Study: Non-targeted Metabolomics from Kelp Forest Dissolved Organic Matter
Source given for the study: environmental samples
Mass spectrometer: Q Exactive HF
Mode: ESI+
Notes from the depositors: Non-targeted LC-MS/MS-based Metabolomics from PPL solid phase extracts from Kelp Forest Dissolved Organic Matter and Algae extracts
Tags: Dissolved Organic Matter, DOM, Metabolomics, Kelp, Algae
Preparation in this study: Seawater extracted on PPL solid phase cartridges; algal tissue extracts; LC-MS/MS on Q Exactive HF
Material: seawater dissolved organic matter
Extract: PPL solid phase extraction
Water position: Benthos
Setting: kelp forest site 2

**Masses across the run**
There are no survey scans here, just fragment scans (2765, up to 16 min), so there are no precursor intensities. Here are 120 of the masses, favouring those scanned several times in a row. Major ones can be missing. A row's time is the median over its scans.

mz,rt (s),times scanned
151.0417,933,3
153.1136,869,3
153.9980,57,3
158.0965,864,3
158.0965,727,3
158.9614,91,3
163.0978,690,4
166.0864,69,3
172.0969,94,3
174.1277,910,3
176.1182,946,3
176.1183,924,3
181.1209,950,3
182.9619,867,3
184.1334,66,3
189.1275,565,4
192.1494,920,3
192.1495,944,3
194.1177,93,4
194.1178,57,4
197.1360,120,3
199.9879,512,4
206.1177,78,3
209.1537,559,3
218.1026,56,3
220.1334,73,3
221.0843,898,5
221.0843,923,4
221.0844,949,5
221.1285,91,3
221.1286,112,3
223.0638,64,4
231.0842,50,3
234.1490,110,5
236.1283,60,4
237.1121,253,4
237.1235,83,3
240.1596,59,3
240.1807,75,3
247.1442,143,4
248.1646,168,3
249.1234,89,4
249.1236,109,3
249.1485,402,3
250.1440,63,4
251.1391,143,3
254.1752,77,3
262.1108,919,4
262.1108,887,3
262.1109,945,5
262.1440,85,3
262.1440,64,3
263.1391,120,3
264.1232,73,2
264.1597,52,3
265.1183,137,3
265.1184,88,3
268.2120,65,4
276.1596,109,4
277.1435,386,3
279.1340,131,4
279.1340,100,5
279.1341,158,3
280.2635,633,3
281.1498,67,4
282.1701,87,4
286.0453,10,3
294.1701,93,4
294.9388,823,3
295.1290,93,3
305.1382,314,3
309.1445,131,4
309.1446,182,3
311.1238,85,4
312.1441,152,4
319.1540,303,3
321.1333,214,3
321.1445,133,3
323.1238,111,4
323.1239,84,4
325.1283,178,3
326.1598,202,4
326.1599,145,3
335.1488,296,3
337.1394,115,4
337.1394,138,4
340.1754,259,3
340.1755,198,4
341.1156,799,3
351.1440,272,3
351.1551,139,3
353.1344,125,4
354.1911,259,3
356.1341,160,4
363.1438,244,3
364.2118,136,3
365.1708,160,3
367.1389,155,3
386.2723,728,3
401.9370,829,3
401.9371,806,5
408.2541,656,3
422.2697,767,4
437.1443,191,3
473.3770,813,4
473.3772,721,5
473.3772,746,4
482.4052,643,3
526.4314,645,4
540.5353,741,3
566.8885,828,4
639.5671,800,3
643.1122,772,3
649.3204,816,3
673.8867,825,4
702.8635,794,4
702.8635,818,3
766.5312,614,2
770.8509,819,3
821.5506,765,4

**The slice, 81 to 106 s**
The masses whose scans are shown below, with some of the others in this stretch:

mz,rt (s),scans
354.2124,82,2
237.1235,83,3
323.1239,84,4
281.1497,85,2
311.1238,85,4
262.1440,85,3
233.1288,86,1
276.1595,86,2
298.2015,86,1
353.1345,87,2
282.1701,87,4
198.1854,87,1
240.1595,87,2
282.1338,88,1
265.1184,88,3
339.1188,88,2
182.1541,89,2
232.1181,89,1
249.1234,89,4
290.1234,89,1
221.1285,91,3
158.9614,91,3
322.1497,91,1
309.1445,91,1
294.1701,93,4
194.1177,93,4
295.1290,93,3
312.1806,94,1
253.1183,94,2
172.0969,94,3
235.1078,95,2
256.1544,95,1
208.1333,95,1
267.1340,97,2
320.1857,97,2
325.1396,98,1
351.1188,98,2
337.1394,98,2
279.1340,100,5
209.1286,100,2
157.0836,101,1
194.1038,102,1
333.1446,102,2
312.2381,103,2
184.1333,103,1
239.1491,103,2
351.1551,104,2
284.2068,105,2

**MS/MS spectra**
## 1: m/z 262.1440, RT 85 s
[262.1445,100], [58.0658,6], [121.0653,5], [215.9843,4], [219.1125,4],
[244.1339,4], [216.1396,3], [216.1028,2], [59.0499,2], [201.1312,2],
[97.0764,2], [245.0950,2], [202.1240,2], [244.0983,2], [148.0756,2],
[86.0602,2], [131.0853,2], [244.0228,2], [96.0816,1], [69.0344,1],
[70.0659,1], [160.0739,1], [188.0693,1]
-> Composition C15H20NO3+; not identified further. (p = 0.90).
Peak formulas, by exact mass: 262.1445 C15H20NO3+ precursor | 244.1339 C15H18NO2+ loss of H2O | 216.1396 C14H18NO+ loss of CH2O2 | 216.1028 C13H14NO2+ loss of C2H6O | 202.1240 C13H16NO+ loss of C2H4O2 | 148.0756 C9H10NO+ | 131.0853 C10H11+ | 121.0653 C8H9O+ | 96.0816 C6H10N+ | 86.0602 C4H8NO+ | 70.0659 C4H8N+ | 69.0344 C4H5O+ | 59.0499 C3H7O+ | 58.0658 C3H8N+

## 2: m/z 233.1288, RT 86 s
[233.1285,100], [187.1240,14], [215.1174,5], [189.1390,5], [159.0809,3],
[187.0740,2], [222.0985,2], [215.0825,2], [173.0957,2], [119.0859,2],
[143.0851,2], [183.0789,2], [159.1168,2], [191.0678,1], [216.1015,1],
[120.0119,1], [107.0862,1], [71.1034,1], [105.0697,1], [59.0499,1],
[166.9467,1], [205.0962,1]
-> Composition C13H17N2O2+; not identified further. (p = 1.00).
Peak formulas, by exact mass: 233.1285 C13H17N2O2+ precursor | 216.1015 C13H14NO2+ loss of NH3 | 189.1390 C12H17N2+ loss of CO2 | 187.1240 C12H15N2+ loss of CH2O2 | 173.0957 C12H13O+ loss of CH4N2O | 159.1168 C12H15+ loss of CH2N2O2 | 159.0809 C11H11O+ loss of C2H6N2O | 143.0851 C11H11+ loss of C2H6N2O2 | 119.0859 C9H11+ | 107.0862 C8H11+ | 105.0697 C8H9+ | 59.0499 C3H7O+

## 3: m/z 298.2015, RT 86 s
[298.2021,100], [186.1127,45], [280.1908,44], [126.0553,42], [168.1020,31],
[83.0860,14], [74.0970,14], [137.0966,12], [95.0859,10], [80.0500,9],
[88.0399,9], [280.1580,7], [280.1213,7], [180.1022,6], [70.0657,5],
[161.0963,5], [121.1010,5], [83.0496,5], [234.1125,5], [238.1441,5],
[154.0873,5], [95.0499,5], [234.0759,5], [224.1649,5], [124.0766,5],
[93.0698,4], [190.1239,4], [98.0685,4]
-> Composition C16H28NO4+; not identified further. (p = 1.00).
Peak formulas, by exact mass: 298.2021 C16H28NO4+ precursor | 280.1908 C16H26NO3+ loss of H2O | 238.1441 C13H20NO3+ loss of C3H8O | 224.1649 C13H22NO2+ loss of C3H6O2 | 186.1127 C9H16NO3+ | 180.1022 C10H14NO2+ | 168.1020 C9H14NO2+ | 161.0963 C11H13O+ | 154.0873 C8H12NO2+ | 137.0966 C9H13O+ | 126.0553 C6H8NO2+ | 124.0766 C7H10NO+ | 121.1010 C9H13+ | 95.0859 C7H11+ | 95.0499 C6H7O+ | 93.0698 C7H9+ | 88.0399 C3H6NO2+ | 83.0860 C6H11+ | 83.0496 C5H7O+ | 80.0500 C5H6N+ | 74.0970 C4H12N+ | 70.0657 C4H8N+

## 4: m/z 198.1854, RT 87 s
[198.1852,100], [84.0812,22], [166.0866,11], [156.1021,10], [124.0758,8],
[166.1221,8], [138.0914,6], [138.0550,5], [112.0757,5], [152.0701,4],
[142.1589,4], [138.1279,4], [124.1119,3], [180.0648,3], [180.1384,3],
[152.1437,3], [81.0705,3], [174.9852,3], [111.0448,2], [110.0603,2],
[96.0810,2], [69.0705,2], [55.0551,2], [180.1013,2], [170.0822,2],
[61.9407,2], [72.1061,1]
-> Precursor loses C2H6O to 152.1437. By mass alone: 152.1437 C10H18N+, 138.1279 C9H16N+, 112.0757 C6H10NO+, 96.0810 C6H10N+, 84.0812 C5H10N+, 81.0705 C6H9+, 69.0705 C5H9+. Possible markers: 84.0812 (lysine or pipecolate immonium). No confident formula. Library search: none.

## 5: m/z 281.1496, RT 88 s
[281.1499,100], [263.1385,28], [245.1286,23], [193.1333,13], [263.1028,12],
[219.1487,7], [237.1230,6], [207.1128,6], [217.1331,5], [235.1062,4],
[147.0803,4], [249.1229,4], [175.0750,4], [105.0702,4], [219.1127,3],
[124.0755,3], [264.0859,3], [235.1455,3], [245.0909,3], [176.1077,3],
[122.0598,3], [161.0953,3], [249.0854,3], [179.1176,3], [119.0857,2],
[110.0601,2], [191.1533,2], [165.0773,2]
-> Composition C14H21N2O4+; not identified further. (p = 0.97).
Peak formulas, by exact mass: 281.1499 C14H21N2O4+ precursor | 245.1286 C14H17N2O2+ loss of 2 H2O | 237.1230 C12H17N2O3+ loss of C2H4O | 235.1455 C13H19N2O2+ loss of CH2O2 | 219.1127 C12H15N2O2+ loss of C2H6O2 | 207.1128 C11H15N2O2+ loss of C3H6O2 | 193.1333 C11H17N2O+ loss of C3H4O3 | 179.1176 C10H15N2O+ | 176.1077 C11H14NO+ | 175.0750 C11H11O2+ | 147.0803 C10H11O+ | 124.0755 C7H10NO+ | 122.0598 C7H8NO+ | 119.0857 C9H11+ | 110.0601 C6H8NO+ | 105.0702 C8H9+

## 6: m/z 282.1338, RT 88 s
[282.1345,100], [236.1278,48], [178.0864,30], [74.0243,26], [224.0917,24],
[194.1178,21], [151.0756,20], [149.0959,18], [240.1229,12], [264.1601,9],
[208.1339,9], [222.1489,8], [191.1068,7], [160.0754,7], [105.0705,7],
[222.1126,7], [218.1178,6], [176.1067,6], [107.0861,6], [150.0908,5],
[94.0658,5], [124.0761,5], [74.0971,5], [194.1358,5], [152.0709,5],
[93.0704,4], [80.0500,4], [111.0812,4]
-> Likely formula C14H19NO5 ([M+H]+, ion C14H20NO5+). (p = 0.92).
Structure candidates for C14H19NO5 [M+H]+, most likely first: CC(=O)C=CC=C(C)C1CNC(C(=O)O)C1CC(=O)O (in silico): 22% | something else: 78%
Peak formulas, by exact mass: 282.1345 C14H20NO5+ precursor | 240.1229 C12H18NO4+ loss of C2H2O | 236.1278 C13H18NO3+ loss of CH2O2 | 224.0917 C11H14NO4+ loss of C3H6O | 222.1126 C12H16NO3+ loss of C2H4O2 | 218.1178 C13H16NO2+ loss of CH2O2 + H2O | 208.1339 C12H18NO2+ loss of C2H2O3 | 194.1178 C11H16NO2+ loss of C3H4O3 | 191.1068 C12H15O2+ loss of C2H5NO3 | 178.0864 C10H12NO2+ | 176.1067 C11H14NO+ | 160.0754 C10H10NO+ | 152.0709 C8H10NO2+ | 151.0756 C9H11O2+ | 150.0908 C9H12NO+ | 149.0959 C10H13O+ | 124.0761 C7H10NO+ | 111.0812 C7H11O+ | 107.0861 C8H11+ | 105.0705 C8H9+ | 94.0658 C6H8N+ | 93.0704 C7H9+ | 80.0500 C5H6N+ | 74.0971 C4H12N+ | 74.0243 C2H4NO2+

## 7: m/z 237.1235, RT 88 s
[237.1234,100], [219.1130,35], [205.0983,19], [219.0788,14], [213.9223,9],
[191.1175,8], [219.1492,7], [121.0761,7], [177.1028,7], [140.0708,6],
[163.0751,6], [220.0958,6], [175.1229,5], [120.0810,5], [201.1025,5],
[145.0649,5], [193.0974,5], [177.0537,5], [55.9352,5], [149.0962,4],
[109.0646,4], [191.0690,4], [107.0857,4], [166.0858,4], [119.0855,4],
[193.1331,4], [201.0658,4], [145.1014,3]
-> Composition C12H17N2O3+; not identified further. (p = 0.97).
Peak formulas, by exact mass: 237.1234 C12H17N2O3+ precursor | 219.1130 C12H15N2O2+ loss of H2O | 205.0983 C11H13N2O2+ loss of CH4O | 201.1025 C12H13N2O+ loss of 2 H2O | 193.1331 C11H17N2O+ loss of CO2 | 193.0974 C10H13N2O2+ loss of C2H4O | 191.1175 C11H15N2O+ loss of CH2O2 | 177.1028 C10H13N2O+ loss of C2H4O2 | 175.1229 C11H15N2+ loss of CH2O3 | 166.0858 C9H12NO2+ loss of C3H5NO | 163.0751 C10H11O2+ loss of C2H6N2O | 149.0962 C10H13O+ loss of C2H4N2O2 | 145.1014 C11H13+ loss of CH4N2O3 | 145.0649 C10H9O+ loss of C2H8N2O2 | 140.0708 C7H10NO2+ loss of C5H7NO | 121.0761 C7H9N2+ | 120.0810 C8H10N+ | 119.0855 C9H11+ | 109.0646 C7H9O+ | 107.0857 C8H11+

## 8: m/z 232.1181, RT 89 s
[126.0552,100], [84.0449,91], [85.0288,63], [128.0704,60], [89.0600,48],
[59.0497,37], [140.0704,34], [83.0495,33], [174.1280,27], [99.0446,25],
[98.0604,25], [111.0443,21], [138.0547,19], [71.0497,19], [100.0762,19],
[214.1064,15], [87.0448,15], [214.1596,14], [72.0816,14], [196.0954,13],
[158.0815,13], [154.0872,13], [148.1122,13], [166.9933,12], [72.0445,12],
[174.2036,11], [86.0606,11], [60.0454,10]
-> Composition C10H18NO5+; not identified further. (p = 0.99).
Peak formulas, by exact mass: 158.0815 C7H12NO3+ loss of C3H6O2 | 154.0872 C8H12NO2+ loss of C2H6O3 | 140.0704 C7H10NO2+ loss of C3H8O3 | 138.0547 C7H8NO2+ | 128.0704 C6H10NO2+ | 126.0552 C6H8NO2+ | 111.0443 C6H7O2+ | 100.0762 C5H10NO+ | 99.0446 C5H7O2+ | 98.0604 C5H8NO+ | 89.0600 C4H9O2+ | 87.0448 C4H7O2+ | 86.0606 C4H8NO+ | 85.0288 C4H5O2+ | 84.0449 C4H6NO+ | 83.0495 C5H7O+ | 72.0816 C4H10N+ | 72.0445 C3H6NO+ | 71.0497 C4H7O+ | 60.0454 C2H6NO+ | 59.0497 C3H7O+

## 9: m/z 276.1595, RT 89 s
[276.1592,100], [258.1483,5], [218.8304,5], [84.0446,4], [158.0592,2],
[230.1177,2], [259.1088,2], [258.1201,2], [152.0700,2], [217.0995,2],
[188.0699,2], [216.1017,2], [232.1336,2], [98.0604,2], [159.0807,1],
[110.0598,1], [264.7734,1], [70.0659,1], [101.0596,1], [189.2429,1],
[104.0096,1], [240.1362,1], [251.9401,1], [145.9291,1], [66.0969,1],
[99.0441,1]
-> Ion formula probably C16H22NO3+.

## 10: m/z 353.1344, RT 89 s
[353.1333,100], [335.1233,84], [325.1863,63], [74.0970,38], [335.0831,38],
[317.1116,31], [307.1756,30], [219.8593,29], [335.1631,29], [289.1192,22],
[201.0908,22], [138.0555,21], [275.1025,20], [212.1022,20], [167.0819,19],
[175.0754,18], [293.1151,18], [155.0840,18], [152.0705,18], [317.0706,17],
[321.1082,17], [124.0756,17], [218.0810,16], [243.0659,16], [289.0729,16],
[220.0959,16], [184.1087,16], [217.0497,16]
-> Ion formula probably C16H21N2O7+. This scan alone may not settle the call.

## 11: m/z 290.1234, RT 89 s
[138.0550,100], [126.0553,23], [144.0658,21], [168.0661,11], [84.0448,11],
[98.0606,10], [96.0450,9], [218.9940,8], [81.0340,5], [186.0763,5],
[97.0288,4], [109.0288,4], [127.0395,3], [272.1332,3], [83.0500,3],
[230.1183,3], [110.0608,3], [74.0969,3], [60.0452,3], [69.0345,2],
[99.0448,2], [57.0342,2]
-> Composition C12H20NO7+; not identified further. (p = 1.00). Class: Organooxygen compounds.
Peak formulas, by exact mass: 186.0763 C8H12NO4+ | 168.0661 C8H10NO3+ | 144.0658 C6H10NO3+ | 138.0550 C7H8NO2+ | 126.0553 C6H8NO2+ | 98.0606 C5H8NO+ | 96.0450 C5H6NO+ | 84.0448 C4H6NO+ | 81.0340 C5H5O+

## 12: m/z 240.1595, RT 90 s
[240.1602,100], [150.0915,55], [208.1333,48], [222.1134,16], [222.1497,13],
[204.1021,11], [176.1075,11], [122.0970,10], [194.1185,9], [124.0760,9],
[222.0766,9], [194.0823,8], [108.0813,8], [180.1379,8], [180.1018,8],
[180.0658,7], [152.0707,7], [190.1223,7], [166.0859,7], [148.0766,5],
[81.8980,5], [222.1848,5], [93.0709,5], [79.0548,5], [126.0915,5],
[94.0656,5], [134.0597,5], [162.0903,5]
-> Composition C13H22NO3+; not identified further. (p = 0.97).
Peak formulas, by exact mass: 240.1602 C13H22NO3+ precursor | 222.1497 C13H20NO2+ loss of H2O | 208.1333 C12H18NO2+ loss of CH4O | 194.1185 C11H16NO2+ loss of C2H6O | 190.1223 C12H16NO+ | 180.1379 C11H18NO+ loss of C2H4O2 | 180.1018 C10H14NO2+ loss of C3H8O | 176.1075 C11H14NO+ | 166.0859 C9H12NO2+ loss of C4H10O | 152.0707 C8H10NO2+ loss of C5H12O | 150.0915 C9H12NO+ loss of C4H10O2 | 126.0915 C7H12NO+ | 124.0760 C7H10NO+ | 122.0970 C8H12N+ | 108.0813 C7H10N+ | 94.0656 C6H8N+ | 93.0709 C7H9+ | 79.0548 C6H7+

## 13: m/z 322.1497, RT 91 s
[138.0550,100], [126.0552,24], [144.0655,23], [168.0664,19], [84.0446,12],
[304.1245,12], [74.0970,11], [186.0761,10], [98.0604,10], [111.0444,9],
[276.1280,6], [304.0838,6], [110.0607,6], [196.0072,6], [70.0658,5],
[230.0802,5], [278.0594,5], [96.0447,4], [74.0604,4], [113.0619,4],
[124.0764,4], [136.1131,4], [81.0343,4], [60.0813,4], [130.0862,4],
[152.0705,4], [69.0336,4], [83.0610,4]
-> Likely formula C13H23NO8 ([M+H]+, ion C13H24NO8+). (p = 0.94). Class: Organooxygen compounds.
Peak formulas, by exact mass: 186.0761 C8H12NO4+ | 168.0664 C8H10NO3+ | 144.0655 C6H10NO3+ | 138.0550 C7H8NO2+ | 136.1131 C9H14N+ | 126.0552 C6H8NO2+ | 124.0764 C7H10NO+ | 111.0444 C6H7O2+ | 110.0607 C6H8NO+ | 98.0604 C5H8NO+ | 96.0447 C5H6NO+ | 84.0446 C4H6NO+ | 81.0343 C5H5O+ | 74.0970 C4H12N+ | 74.0604 C3H8NO+ | 70.0658 C4H8N+ | 60.0813 C3H10N+

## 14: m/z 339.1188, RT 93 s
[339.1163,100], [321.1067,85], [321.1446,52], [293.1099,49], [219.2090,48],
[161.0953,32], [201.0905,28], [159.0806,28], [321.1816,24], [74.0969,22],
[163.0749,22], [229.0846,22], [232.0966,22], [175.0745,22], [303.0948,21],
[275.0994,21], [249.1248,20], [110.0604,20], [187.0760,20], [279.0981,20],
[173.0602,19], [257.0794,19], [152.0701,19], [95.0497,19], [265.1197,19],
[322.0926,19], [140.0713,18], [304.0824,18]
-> Ion formula probably C15H19N2O7+. This scan alone may not settle the call.

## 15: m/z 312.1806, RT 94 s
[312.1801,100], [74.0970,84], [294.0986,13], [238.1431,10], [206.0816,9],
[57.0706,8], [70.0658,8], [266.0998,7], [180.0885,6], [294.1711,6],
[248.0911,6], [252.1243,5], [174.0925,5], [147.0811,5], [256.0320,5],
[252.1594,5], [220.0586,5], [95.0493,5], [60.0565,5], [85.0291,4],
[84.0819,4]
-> Ion formula probably C16H26NO5+. (p = 0.55).
Peak formulas, by exact mass: 312.1801 C16H26NO5+ precursor | 294.1711 C16H24NO4+ loss of H2O | 252.1594 C14H22NO3+ loss of C2H4O2 | 252.1243 C13H18NO4+ loss of C3H8O | 147.0811 C10H11O+ | 95.0493 C6H7O+ | 85.0291 C4H5O2+ | 84.0819 C5H10N+ | 74.0970 C4H12N+ | 70.0658 C4H8N+ | 57.0706 C4H9+

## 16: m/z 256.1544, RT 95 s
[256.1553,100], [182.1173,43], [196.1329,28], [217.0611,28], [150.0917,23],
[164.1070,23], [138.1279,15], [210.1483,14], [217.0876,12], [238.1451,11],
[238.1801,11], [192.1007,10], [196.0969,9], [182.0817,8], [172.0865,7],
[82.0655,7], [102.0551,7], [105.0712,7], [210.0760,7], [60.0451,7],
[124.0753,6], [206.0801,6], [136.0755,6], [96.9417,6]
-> Ion formula probably C13H22NO4+. (p = 0.88).
Peak formulas, by exact mass: 256.1553 C13H22NO4+ precursor | 238.1451 C13H20NO3+ loss of H2O | 196.1329 C11H18NO2+ loss of C2H4O2 | 196.0969 C10H14NO3+ loss of C3H8O | 182.1173 C10H16NO2+ loss of C3H6O2 | 182.0817 C9H12NO3+ loss of C4H10O | 164.1070 C10H14NO+ loss of C3H8O3 | 150.0917 C9H12NO+ | 138.1279 C9H16N+ | 136.0755 C8H10NO+ | 124.0753 C7H10NO+ | 102.0551 C4H8NO2+ | 82.0655 C5H8N+ | 60.0451 C2H6NO+

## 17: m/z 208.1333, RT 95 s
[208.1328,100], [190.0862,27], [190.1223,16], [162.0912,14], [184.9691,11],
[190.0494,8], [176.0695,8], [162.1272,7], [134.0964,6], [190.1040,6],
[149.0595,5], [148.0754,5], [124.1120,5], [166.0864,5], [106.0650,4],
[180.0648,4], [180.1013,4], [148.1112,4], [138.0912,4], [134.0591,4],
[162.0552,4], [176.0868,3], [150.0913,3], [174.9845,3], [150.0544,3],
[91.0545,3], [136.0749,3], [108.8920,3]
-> Composition C12H18NO2+; not identified further.

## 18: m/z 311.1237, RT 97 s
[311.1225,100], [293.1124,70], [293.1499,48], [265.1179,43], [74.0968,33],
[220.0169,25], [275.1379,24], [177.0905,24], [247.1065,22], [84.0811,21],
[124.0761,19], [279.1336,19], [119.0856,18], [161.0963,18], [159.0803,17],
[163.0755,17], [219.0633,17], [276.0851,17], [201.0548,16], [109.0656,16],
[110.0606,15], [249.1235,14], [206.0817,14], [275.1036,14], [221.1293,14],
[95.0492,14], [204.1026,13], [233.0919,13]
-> Likely formula C14H18N2O6 ([M+H]+, ion C14H19N2O6+). (p = 0.72).
Peak formulas, by exact mass: 311.1225 C14H19N2O6+ precursor | 275.1036 C14H15N2O4+ loss of 2 H2O | 249.1235 C13H17N2O3+ loss of CH2O3 | 233.0919 C12H13N2O3+ loss of C2H6O3 | 221.1293 C12H17N2O2+ loss of C2H2O4 | 206.0817 C11H12NO3+ | 204.1026 C12H14NO2+ | 201.0548 C12H9O3+ | 177.0905 C11H13O2+ | 163.0755 C10H11O2+ | 161.0963 C11H13O+ | 159.0803 C11H11O+ | 124.0761 C7H10NO+ | 119.0856 C9H11+ | 110.0606 C6H8NO+ | 109.0656 C7H9O+ | 95.0492 C6H7O+ | 84.0811 C5H10N+ | 74.0968 C4H12N+

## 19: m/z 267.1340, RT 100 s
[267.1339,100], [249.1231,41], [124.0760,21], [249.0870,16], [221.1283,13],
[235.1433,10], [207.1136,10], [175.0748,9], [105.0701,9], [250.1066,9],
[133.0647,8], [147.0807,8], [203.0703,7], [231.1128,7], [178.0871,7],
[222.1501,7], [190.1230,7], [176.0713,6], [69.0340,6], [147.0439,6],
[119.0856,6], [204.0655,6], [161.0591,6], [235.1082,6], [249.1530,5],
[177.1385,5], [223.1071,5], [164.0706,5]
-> Likely formula C13H18N2O4 ([M+H]+, ion C13H19N2O4+). (p = 0.79).
Structure candidates for C13H18N2O4 [M+H]+, most likely first: COc1cc(OC)nc(C2CCCCC2C(=O)O)n1: 20% | Atransfusarin, COC(=O)CNC(=O)c1ccc(CCC(C)O)cn1: 7% | something else: 73%
Peak formulas, by exact mass: 267.1339 C13H19N2O4+ precursor | 249.1231 C13H17N2O3+ loss of H2O | 235.1082 C12H15N2O3+ loss of CH4O | 231.1128 C13H15N2O2+ loss of 2 H2O | 221.1283 C12H17N2O2+ loss of CH2O2 | 207.1136 C11H15N2O2+ loss of C2H4O2 | 204.0655 C11H10NO3+ | 203.0703 C12H11O3+ | 190.1230 C12H16NO+ loss of CH3NO3 | 178.0871 C10H12NO2+ loss of C3H7NO2 | 177.1385 C11H17N2+ loss of C2H2O4 | 176.0713 C10H10NO2+ loss of C3H9NO2 | 164.0706 C9H10NO2+ | 161.0591 C10H9O2+ | 147.0807 C10H11O+ | 147.0439 C9H7O2+ | 133.0647 C9H9O+ | 124.0760 C7H10NO+ | 119.0856 C9H11+ | 105.0701 C8H9+ | 69.0340 C4H5O+

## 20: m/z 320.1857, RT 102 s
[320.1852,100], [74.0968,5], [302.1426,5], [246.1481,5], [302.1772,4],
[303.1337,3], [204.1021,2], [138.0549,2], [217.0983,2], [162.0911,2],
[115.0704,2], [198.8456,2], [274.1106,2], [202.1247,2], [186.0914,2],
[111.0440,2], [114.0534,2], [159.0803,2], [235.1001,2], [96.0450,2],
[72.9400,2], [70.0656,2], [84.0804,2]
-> Ion formula probably C18H26NO4+.

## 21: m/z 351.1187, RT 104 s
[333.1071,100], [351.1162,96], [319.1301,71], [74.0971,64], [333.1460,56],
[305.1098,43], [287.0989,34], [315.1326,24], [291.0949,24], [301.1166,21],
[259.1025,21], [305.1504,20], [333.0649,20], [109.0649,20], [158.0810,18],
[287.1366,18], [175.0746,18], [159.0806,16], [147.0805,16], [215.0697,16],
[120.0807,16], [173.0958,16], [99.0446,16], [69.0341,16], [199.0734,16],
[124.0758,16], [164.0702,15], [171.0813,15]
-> By mass alone: 159.0806 C11H11O+, 147.0805 C10H11O+, 124.0758 C7H10NO+, 120.0807 C8H10N+, 109.0649 C7H9O+, 99.0446 C5H7O2+, 74.0971 C4H12N+, 69.0341 C4H5O+. Possible markers: 120.0807 (phenylalanine immonium). No confident formula. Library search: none.

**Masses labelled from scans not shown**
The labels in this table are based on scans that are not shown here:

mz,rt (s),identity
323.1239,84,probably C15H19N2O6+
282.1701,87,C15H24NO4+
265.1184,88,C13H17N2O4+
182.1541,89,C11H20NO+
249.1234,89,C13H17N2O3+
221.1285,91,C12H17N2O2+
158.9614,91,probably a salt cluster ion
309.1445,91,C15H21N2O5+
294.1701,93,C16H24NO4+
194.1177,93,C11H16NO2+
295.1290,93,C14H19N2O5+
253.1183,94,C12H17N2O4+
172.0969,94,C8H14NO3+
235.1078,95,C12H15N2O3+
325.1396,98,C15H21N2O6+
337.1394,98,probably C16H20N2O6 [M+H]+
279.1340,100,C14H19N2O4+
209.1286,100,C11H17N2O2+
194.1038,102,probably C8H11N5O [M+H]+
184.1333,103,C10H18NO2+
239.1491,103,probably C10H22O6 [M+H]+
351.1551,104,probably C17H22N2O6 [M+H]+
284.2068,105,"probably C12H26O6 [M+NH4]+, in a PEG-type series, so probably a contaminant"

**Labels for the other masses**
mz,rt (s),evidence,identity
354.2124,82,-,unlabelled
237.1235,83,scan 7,C12H17N2O3+
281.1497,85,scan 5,C14H21N2O4+
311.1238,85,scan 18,probably C14H18N2O6 [M+H]+
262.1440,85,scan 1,C15H20NO3+
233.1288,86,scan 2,C13H17N2O2+
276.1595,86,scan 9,tentatively C16H22NO3+
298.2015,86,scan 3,C16H28NO4+
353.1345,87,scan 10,tentatively C16H21N2O7+
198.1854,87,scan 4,unlabelled
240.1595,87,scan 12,C13H22NO3+
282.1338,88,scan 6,probably C14H19NO5 [M+H]+
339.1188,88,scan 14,tentatively C15H19N2O7+
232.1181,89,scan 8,C10H18NO5+
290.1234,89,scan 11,C12H20NO7+
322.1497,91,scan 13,probably C13H23NO8 [M+H]+
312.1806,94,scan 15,tentatively C16H26NO5+
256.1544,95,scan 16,tentatively C13H22NO4+
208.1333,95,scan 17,probably C12H18NO2+
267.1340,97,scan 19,probably C13H18N2O4 [M+H]+
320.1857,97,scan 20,tentatively C18H26NO4+
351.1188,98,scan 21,unlabelled
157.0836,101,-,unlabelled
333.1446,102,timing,probably [M+H-H2O]+ of the molecule that gives 351.1551 (C17H22N2O6)
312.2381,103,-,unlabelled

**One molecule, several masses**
- At 104 s, 2 masses probably come from one molecule, C17H22N2O6: 351.1551 [M+H]+ and 333.1446 [M+H-H2O]+.